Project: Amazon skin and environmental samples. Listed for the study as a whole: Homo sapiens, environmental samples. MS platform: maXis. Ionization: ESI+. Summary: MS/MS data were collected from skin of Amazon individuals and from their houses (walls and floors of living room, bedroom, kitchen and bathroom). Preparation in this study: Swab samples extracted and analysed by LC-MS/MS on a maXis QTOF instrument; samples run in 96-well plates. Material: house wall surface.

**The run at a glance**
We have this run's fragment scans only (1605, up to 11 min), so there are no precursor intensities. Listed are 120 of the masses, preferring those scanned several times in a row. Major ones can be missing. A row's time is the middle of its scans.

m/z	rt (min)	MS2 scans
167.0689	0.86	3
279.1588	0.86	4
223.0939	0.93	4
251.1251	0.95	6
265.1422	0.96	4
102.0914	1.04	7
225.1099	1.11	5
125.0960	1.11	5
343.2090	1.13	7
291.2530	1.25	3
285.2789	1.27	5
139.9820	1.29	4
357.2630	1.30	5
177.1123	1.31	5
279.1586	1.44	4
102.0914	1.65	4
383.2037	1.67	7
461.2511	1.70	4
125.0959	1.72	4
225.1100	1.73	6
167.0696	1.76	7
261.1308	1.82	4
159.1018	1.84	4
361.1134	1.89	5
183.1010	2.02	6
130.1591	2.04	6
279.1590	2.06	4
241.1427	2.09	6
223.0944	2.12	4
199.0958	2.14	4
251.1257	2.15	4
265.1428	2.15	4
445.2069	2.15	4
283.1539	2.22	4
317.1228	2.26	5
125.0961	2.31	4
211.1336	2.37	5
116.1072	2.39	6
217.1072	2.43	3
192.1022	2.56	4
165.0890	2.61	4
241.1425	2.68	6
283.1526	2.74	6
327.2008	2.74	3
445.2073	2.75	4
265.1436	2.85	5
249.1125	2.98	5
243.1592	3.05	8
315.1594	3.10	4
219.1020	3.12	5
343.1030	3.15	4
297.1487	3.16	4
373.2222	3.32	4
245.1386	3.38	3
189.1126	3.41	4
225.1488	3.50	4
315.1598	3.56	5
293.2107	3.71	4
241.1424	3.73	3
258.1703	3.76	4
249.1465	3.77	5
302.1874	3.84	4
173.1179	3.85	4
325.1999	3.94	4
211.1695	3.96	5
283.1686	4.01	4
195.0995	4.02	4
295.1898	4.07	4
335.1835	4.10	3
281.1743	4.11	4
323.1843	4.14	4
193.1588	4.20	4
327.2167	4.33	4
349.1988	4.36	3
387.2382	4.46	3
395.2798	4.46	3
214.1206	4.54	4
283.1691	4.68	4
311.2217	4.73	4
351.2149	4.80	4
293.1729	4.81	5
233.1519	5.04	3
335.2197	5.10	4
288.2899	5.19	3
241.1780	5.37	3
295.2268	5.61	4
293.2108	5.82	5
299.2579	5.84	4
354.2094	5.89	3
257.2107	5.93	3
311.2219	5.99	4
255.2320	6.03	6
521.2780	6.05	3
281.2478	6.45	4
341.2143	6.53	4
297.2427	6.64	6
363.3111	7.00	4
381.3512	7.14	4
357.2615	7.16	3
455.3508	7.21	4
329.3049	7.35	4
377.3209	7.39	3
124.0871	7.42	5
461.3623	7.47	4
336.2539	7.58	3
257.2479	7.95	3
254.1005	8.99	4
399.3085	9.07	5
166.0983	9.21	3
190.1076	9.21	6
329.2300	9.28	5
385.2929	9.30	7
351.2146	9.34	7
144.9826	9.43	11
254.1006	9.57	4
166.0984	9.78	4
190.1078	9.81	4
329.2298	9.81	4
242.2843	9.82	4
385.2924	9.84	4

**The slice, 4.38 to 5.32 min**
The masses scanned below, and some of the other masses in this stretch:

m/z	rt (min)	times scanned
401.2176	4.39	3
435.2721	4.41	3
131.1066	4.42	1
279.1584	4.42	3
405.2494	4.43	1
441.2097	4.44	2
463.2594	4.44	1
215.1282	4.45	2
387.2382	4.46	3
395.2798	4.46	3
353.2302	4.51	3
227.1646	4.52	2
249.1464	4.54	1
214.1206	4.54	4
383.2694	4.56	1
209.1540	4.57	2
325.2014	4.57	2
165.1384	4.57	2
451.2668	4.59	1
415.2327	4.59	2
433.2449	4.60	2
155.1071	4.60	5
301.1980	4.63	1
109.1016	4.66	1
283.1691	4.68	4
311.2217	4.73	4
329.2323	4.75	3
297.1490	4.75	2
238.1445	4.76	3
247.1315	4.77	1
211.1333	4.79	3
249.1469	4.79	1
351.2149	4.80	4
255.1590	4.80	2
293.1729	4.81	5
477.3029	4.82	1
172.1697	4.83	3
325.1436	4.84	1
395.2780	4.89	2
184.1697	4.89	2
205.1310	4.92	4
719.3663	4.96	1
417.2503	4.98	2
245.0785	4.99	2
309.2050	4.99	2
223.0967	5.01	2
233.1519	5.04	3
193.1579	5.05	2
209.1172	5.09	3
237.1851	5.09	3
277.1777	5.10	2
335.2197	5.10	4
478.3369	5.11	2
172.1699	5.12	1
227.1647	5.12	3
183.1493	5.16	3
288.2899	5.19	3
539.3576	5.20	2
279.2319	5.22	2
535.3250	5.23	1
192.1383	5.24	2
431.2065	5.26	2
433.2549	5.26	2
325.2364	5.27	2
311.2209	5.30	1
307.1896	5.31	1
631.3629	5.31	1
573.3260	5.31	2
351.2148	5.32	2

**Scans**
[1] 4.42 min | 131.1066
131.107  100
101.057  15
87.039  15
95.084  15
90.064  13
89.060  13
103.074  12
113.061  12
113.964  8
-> C7H15O2+; most likely C7H14O2 as [M+H]+. No structure assigned.

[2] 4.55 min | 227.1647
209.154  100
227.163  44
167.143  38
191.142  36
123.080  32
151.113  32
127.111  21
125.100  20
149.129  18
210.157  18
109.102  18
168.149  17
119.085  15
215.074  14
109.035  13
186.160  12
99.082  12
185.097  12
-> Composition C13H23O3+; not identified further. Estimated probability 0.99.
Peak assignments: 99.082: C6H11O+ | 109.102: C8H13+ | 119.085: C9H11+ | 123.080: C8H11O+ | 151.113: C10H15O+ | 167.143: C11H19O+ | 191.142: C13H19O+ | 209.154: C13H21O2+ | 227.163: precursor

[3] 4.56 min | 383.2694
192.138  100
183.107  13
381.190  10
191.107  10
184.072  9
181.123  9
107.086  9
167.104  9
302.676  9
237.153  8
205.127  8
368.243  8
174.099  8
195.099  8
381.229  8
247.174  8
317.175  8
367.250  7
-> Tentatively DEET, CCN(CC)C(=O)c1cccc(C)c1 (C12H17NO, [2M+H]+). Another ion of the same compound would help confirm this. Estimated probability 0.68.
Peak assignments: 107.086: C8H11+ | 181.123: C11H17O2+ | 191.107: C12H15O2+ | 192.138: C12H18NO+

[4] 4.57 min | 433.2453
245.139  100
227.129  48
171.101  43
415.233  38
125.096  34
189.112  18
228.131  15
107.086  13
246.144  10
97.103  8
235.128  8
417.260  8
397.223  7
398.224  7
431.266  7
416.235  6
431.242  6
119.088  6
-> Best ion formula, uncertain: C21H37O9+.
Peak assignments: 107.086: C8H11+ | 125.096: C8H13O+ | 171.101: C9H15O3+ | 189.112: C9H17O4+ | 227.129: C12H19O4+ | 245.139: C12H21O5+ | 397.223: C21H33O7+ | 415.233: C21H35O8+

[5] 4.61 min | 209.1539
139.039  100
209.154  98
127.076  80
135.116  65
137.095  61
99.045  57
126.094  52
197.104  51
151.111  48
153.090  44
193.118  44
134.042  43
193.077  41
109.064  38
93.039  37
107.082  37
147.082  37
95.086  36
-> Composition C13H21O2+; not identified further. Some main peaks are unassigned, so the spectrum may be mixed.

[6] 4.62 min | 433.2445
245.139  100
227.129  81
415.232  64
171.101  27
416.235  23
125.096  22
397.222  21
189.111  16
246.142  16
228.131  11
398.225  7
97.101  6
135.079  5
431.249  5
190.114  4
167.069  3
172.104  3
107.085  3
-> Best ion formula, uncertain: C21H37O9+.
Peak assignments: 97.101: C7H13+ | 125.096: C8H13O+ | 171.101: C9H15O3+ | 189.111: C9H17O4+ | 227.129: C12H19O4+ | 245.139: C12H21O5+ | 397.222: C21H33O7+ | 415.232: C21H35O8+

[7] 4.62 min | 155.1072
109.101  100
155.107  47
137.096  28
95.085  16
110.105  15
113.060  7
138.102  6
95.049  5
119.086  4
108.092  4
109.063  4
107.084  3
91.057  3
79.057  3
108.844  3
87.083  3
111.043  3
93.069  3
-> Composition C9H15O2+; not identified further. Estimated probability 1.00.
Peak assignments: 95.049: C6H7O+ | 95.085: C7H11+ | 109.101: C8H13+ | 113.060: C6H9O2+ | 119.086: C9H11+ | 137.096: C9H13O+ | 155.107: precursor

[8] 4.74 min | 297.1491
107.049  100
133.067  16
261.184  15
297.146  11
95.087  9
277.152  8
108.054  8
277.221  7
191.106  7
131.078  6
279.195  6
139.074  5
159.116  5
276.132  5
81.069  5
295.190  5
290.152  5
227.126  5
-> Composition C19H21O3+; not identified further. Estimated probability 1.00.
Structure candidates for C19H20O3 [M+H]+, most likely first: Platyphyllenone, O=C(C=CCCc1ccc(O)cc1)CCc1ccc(O)cc1, p=18% | something else, p=82%
Peak assignments: 107.049: C7H7O+ | 159.116: C12H15+ | 191.106: C12H15O2+ | 297.146: precursor

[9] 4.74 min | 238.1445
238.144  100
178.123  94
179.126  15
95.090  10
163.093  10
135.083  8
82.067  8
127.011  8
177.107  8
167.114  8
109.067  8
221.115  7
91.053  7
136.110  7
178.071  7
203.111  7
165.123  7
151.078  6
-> Composition C13H20NO3+; not identified further. Estimated probability 0.92.
Peak assignments: 91.053: C7H7+ | 178.123: C11H16NO+ | 238.144: precursor

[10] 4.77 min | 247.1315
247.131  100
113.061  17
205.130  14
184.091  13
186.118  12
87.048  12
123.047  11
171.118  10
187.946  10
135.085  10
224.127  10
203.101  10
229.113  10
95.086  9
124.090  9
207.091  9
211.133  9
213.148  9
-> Best ion formula, uncertain: C13H20NaO3+. Another ion of the same compound would help confirm this.

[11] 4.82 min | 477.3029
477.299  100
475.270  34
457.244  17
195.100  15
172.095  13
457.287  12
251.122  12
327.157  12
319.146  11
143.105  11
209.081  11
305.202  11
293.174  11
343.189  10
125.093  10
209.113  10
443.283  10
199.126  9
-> No confident match or formula.

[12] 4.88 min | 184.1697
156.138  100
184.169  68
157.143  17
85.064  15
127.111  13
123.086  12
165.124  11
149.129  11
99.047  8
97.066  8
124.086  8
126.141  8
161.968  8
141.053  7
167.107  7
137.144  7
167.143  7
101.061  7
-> C11H22NO+; most likely C11H21NO as [M+H]+. No structure assigned. Estimated probability 0.94.
Peak assignments: 85.064: C5H9O+ | 127.111: C8H15O+ | 156.138: C9H18NO+ | 167.143: C11H19O+ | 184.169: precursor

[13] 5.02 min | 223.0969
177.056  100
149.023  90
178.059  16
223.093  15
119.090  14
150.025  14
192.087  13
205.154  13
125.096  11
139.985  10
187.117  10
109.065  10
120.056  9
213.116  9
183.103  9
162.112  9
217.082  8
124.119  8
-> Tentatively Diethyl phthalate, CCOC(=O)c1ccccc1C(=O)OCC (C12H14O4, [M+H]+). Estimated probability 0.56.
Structure candidates for C12H14O4 [M+H]+, most likely first: Diethyl phthalate, CCOC(=O)c1ccccc1C(=O)OCC, p=56% | something else, p=44%
Peak assignments: 109.065: C7H9O+ | 125.096: C8H13O+ | 149.023: C8H5O3+ | 177.056: C10H9O3+

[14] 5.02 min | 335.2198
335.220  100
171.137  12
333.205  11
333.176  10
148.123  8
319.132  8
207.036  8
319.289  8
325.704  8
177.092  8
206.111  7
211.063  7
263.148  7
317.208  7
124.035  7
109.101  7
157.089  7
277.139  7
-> Best ion formula, uncertain: C18H32NaO4+.

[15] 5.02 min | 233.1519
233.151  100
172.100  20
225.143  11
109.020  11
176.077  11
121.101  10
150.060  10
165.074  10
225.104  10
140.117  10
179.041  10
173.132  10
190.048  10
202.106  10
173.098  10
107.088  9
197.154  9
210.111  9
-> Low-mass fragments fit 173.132 C13H17+, 121.101 C9H13+.

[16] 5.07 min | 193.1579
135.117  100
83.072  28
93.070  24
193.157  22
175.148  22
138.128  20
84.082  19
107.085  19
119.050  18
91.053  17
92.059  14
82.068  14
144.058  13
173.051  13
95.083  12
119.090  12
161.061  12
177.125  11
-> Losses from the precursor: H2O to 175.148. Low-mass fragments fit 138.128 C9H16N+, 135.117 C10H15+, 107.085 C8H11+, 93.070 C7H9+.

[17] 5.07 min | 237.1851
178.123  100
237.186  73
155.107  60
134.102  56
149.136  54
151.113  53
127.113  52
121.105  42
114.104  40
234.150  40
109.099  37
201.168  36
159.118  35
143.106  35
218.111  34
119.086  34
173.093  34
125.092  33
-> Composition C15H25O2+; not identified further. Some main peaks are unassigned, so the spectrum may be mixed.

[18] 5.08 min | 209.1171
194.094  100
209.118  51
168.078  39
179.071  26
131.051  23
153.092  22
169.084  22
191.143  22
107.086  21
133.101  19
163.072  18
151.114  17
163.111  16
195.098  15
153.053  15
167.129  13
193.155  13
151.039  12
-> Composition C12H17O3+; not identified further. Estimated probability 0.99.
Structure candidates for C12H16O3 [M+H]+, most likely first: Elemicin, C=CCc1cc(OC)c(OC)c(OC)c1, p=23% | alpha-Asarone, CC=Cc1cc(OC)c(OC)cc1OC, p=20% | Isoelemicin, CC=Cc1cc(OC)c(OC)c(OC)c1, p=12% | gamma-Asarone, C=CCc1cc(OC)c(OC)cc1OC, p=8% | something else, p=37%
Peak assignments: 107.086: C8H11+ | 133.101: C10H13+ | 151.039: C8H7O3+ | 163.111: C11H15O+ | 168.078: C9H12O3+• | 179.071: C10H11O3+ | 194.094: C11H14O3+• | 209.118: precursor

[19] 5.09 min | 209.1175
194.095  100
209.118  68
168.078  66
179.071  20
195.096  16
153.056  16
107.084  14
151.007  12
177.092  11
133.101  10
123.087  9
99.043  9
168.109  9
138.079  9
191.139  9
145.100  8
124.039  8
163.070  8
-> Composition C12H17O3+; not identified further. Estimated probability 1.00.
Structure candidates for C12H16O3 [M+H]+, most likely first: Elemicin, C=CCc1cc(OC)c(OC)c(OC)c1, p=23% | alpha-Asarone, CC=Cc1cc(OC)c(OC)cc1OC, p=15% | gamma-Asarone, C=CCc1cc(OC)c(OC)cc1OC, p=13% | 2,4-dimethoxy-3-methyl-6-prop-2-enylphenol, C=CCc1cc(OC)c(C)c(OC)c1O, p=4% | 1,3,5-trimethoxy-2-prop-2-enylbenzene, C=CCc1c(OC)cc(OC)cc1OC, p=4% | something else, p=41%
Peak assignments: 133.101: C10H13+ | 168.078: C9H12O3+• | 177.092: C11H13O2+ | 179.071: C10H11O3+ | 194.095: C11H14O3+• | 209.118: precursor

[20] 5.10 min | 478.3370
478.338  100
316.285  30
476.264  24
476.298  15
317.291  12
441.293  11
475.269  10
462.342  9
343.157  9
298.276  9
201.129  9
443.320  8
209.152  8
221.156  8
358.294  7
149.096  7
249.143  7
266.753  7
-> A weak lead: HexCer 18:0;O2, C24H47NO8, [M+H]+.

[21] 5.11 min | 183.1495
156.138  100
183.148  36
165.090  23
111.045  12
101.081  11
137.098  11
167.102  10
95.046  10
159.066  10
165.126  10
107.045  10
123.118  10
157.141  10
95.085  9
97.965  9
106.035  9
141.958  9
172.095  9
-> C10H19N2O+; most likely C10H18N2O as [M+H]+. No structure assigned. Estimated probability 0.77.
Peak assignments: 95.085: C7H11+ | 156.138: C9H18NO+ | 183.148: precursor

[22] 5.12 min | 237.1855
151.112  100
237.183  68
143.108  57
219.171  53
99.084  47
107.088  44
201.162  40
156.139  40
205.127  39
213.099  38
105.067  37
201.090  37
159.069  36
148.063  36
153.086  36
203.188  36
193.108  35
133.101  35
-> Composition C15H25O2+; not identified further. Some main peaks are unassigned, so the spectrum may be mixed.

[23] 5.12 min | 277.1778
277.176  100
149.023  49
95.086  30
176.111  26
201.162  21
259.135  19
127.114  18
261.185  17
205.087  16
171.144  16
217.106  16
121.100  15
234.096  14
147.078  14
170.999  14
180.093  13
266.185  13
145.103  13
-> Best ion formula, uncertain: C15H26NaO3+.

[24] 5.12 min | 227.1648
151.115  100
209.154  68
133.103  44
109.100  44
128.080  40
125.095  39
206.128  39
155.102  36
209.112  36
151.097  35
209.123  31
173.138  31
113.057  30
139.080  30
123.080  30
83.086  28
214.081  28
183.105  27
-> Losses from the precursor: H2O to 209.154. Low-mass fragments fit 109.100 C8H13+, 83.086 C6H11+.

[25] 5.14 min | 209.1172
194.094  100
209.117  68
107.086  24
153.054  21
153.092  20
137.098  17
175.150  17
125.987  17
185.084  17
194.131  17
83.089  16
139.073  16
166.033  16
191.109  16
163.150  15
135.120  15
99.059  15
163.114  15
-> Composition C12H17O3+; not identified further.

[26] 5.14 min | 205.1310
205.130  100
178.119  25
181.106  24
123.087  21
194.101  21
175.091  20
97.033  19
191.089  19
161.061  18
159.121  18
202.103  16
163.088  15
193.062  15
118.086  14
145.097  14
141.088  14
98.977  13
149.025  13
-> Best ion formula, uncertain: C10H18N2NaO+. Another ion of the same compound would help confirm this. Some main peaks are unassigned, so the spectrum may be mixed.

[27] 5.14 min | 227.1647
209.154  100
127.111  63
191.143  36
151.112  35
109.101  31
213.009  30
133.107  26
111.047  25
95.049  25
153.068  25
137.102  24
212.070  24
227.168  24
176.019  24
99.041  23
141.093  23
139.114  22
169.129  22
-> Composition C13H23O3+; not identified further. Some main peaks are unassigned, so the spectrum may be mixed.

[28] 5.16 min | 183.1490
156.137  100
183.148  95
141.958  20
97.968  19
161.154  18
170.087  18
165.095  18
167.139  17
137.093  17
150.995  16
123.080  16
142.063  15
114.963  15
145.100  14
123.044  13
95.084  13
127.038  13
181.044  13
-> Best ion formula, uncertain: C10H19N2O+. This scan alone may not settle the call.

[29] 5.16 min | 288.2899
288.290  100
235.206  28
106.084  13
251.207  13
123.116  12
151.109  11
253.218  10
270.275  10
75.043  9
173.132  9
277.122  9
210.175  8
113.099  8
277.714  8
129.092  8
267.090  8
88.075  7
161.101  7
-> Best ion formula, uncertain: C17H38NO2+.

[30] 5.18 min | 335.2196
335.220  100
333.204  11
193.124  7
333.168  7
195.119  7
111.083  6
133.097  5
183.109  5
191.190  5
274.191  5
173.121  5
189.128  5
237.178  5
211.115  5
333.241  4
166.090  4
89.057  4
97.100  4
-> Best ion formula, uncertain: C18H32NaO4+. This scan alone may not settle the call.

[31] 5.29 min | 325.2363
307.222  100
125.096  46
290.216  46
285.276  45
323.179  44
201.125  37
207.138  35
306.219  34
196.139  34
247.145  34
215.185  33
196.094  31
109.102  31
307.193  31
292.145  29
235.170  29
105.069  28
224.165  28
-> Best ion formula, uncertain: C19H33O4+. This scan alone may not settle the call. Some main peaks are unassigned, so the spectrum may be mixed.

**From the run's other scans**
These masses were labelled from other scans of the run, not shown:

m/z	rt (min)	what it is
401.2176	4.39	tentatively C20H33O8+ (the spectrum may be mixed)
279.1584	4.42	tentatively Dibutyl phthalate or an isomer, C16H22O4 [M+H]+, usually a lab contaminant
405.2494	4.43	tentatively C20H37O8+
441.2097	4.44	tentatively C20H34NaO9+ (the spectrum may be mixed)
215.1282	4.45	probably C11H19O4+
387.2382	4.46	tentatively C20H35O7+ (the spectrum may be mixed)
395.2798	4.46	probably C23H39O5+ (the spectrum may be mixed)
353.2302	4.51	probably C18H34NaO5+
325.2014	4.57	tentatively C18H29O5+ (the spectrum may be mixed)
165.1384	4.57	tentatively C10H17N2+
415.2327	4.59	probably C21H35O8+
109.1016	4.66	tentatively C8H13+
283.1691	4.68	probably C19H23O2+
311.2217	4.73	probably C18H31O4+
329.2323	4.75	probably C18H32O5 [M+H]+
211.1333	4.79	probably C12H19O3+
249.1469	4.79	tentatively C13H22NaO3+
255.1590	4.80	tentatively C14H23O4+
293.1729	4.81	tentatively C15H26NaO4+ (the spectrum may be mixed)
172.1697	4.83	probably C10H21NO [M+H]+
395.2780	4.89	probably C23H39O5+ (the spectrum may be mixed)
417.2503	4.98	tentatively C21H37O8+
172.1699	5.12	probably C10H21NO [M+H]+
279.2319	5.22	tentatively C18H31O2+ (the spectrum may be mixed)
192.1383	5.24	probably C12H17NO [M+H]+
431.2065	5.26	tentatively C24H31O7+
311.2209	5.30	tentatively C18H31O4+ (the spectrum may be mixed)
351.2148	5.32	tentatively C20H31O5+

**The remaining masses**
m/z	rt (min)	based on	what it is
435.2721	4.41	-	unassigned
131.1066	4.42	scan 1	probably C7H14O2 [M+H]+
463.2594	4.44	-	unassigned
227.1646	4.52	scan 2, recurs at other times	C13H23O3+ (perhaps background, or a peak's tail)
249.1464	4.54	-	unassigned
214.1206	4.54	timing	probably [M+Na]+ of the molecule that gives 383.2694 (tentatively DEET)
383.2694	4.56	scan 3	tentatively DEET, C12H17NO [2M+H]+
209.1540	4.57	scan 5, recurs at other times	probably C13H21O2+ (the spectrum may be mixed) (perhaps background, or a peak's tail)
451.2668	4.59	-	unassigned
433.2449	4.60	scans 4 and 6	tentatively C21H37O9+
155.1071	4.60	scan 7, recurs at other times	C9H15O2+ (perhaps background, or a peak's tail)
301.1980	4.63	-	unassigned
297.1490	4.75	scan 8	C19H21O3+
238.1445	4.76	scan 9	C13H20NO3+
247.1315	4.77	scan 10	tentatively C13H20NaO3+
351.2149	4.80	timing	probably [M+Na]+ of the molecule that gives 329.2323 (C18H32O5)
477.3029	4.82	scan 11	unassigned
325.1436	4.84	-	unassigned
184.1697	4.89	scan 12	probably C11H21NO [M+H]+
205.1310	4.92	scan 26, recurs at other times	tentatively C10H18N2NaO+ (the spectrum may be mixed) (perhaps background, or a peak's tail)
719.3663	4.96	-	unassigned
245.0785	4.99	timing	probably [M+Na]+ of the molecule that gives 223.0967 (tentatively Diethyl phthalate), usually a lab contaminant
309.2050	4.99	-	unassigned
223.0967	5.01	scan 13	tentatively Diethyl phthalate, C12H14O4 [M+H]+, usually a lab contaminant
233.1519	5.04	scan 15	unassigned
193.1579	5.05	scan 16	unassigned
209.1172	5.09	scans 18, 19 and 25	C12H17O3+
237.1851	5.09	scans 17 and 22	probably C15H25O2+ (the spectrum may be mixed)
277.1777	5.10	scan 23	tentatively C15H26NaO3+
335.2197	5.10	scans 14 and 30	tentatively C18H32NaO4+
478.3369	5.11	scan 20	tentatively HexCer 18:0;O2, C24H47NO8 [M+H]+
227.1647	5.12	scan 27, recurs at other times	probably C13H23O3+ (the spectrum may be mixed) (perhaps background, or a peak's tail)
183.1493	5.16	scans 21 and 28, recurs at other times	probably C10H18N2O [M+H]+ (perhaps background, or a peak's tail)
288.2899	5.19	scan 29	tentatively C17H38NO2+
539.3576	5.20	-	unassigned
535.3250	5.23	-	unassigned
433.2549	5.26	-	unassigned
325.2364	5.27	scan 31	tentatively C19H33O4+ (the spectrum may be mixed)
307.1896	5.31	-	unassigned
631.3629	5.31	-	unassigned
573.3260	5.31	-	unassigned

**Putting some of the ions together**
- At 4.56 min, 2 masses probably come from one molecule, tentatively DEET (C12H17NO): 383.2694 [2M+H]+ and 214.1206 [M+Na]+.
- At 4.75 min, 2 masses probably come from one molecule, C18H32O5: 329.2323 [M+H]+ and 351.2149 [M+Na]+.
- At 5.01 min, 2 masses probably come from one molecule, tentatively Diethyl phthalate (C12H14O4), usually a lab contaminant: 223.0967 [M+H]+ and 245.0785 [M+Na]+.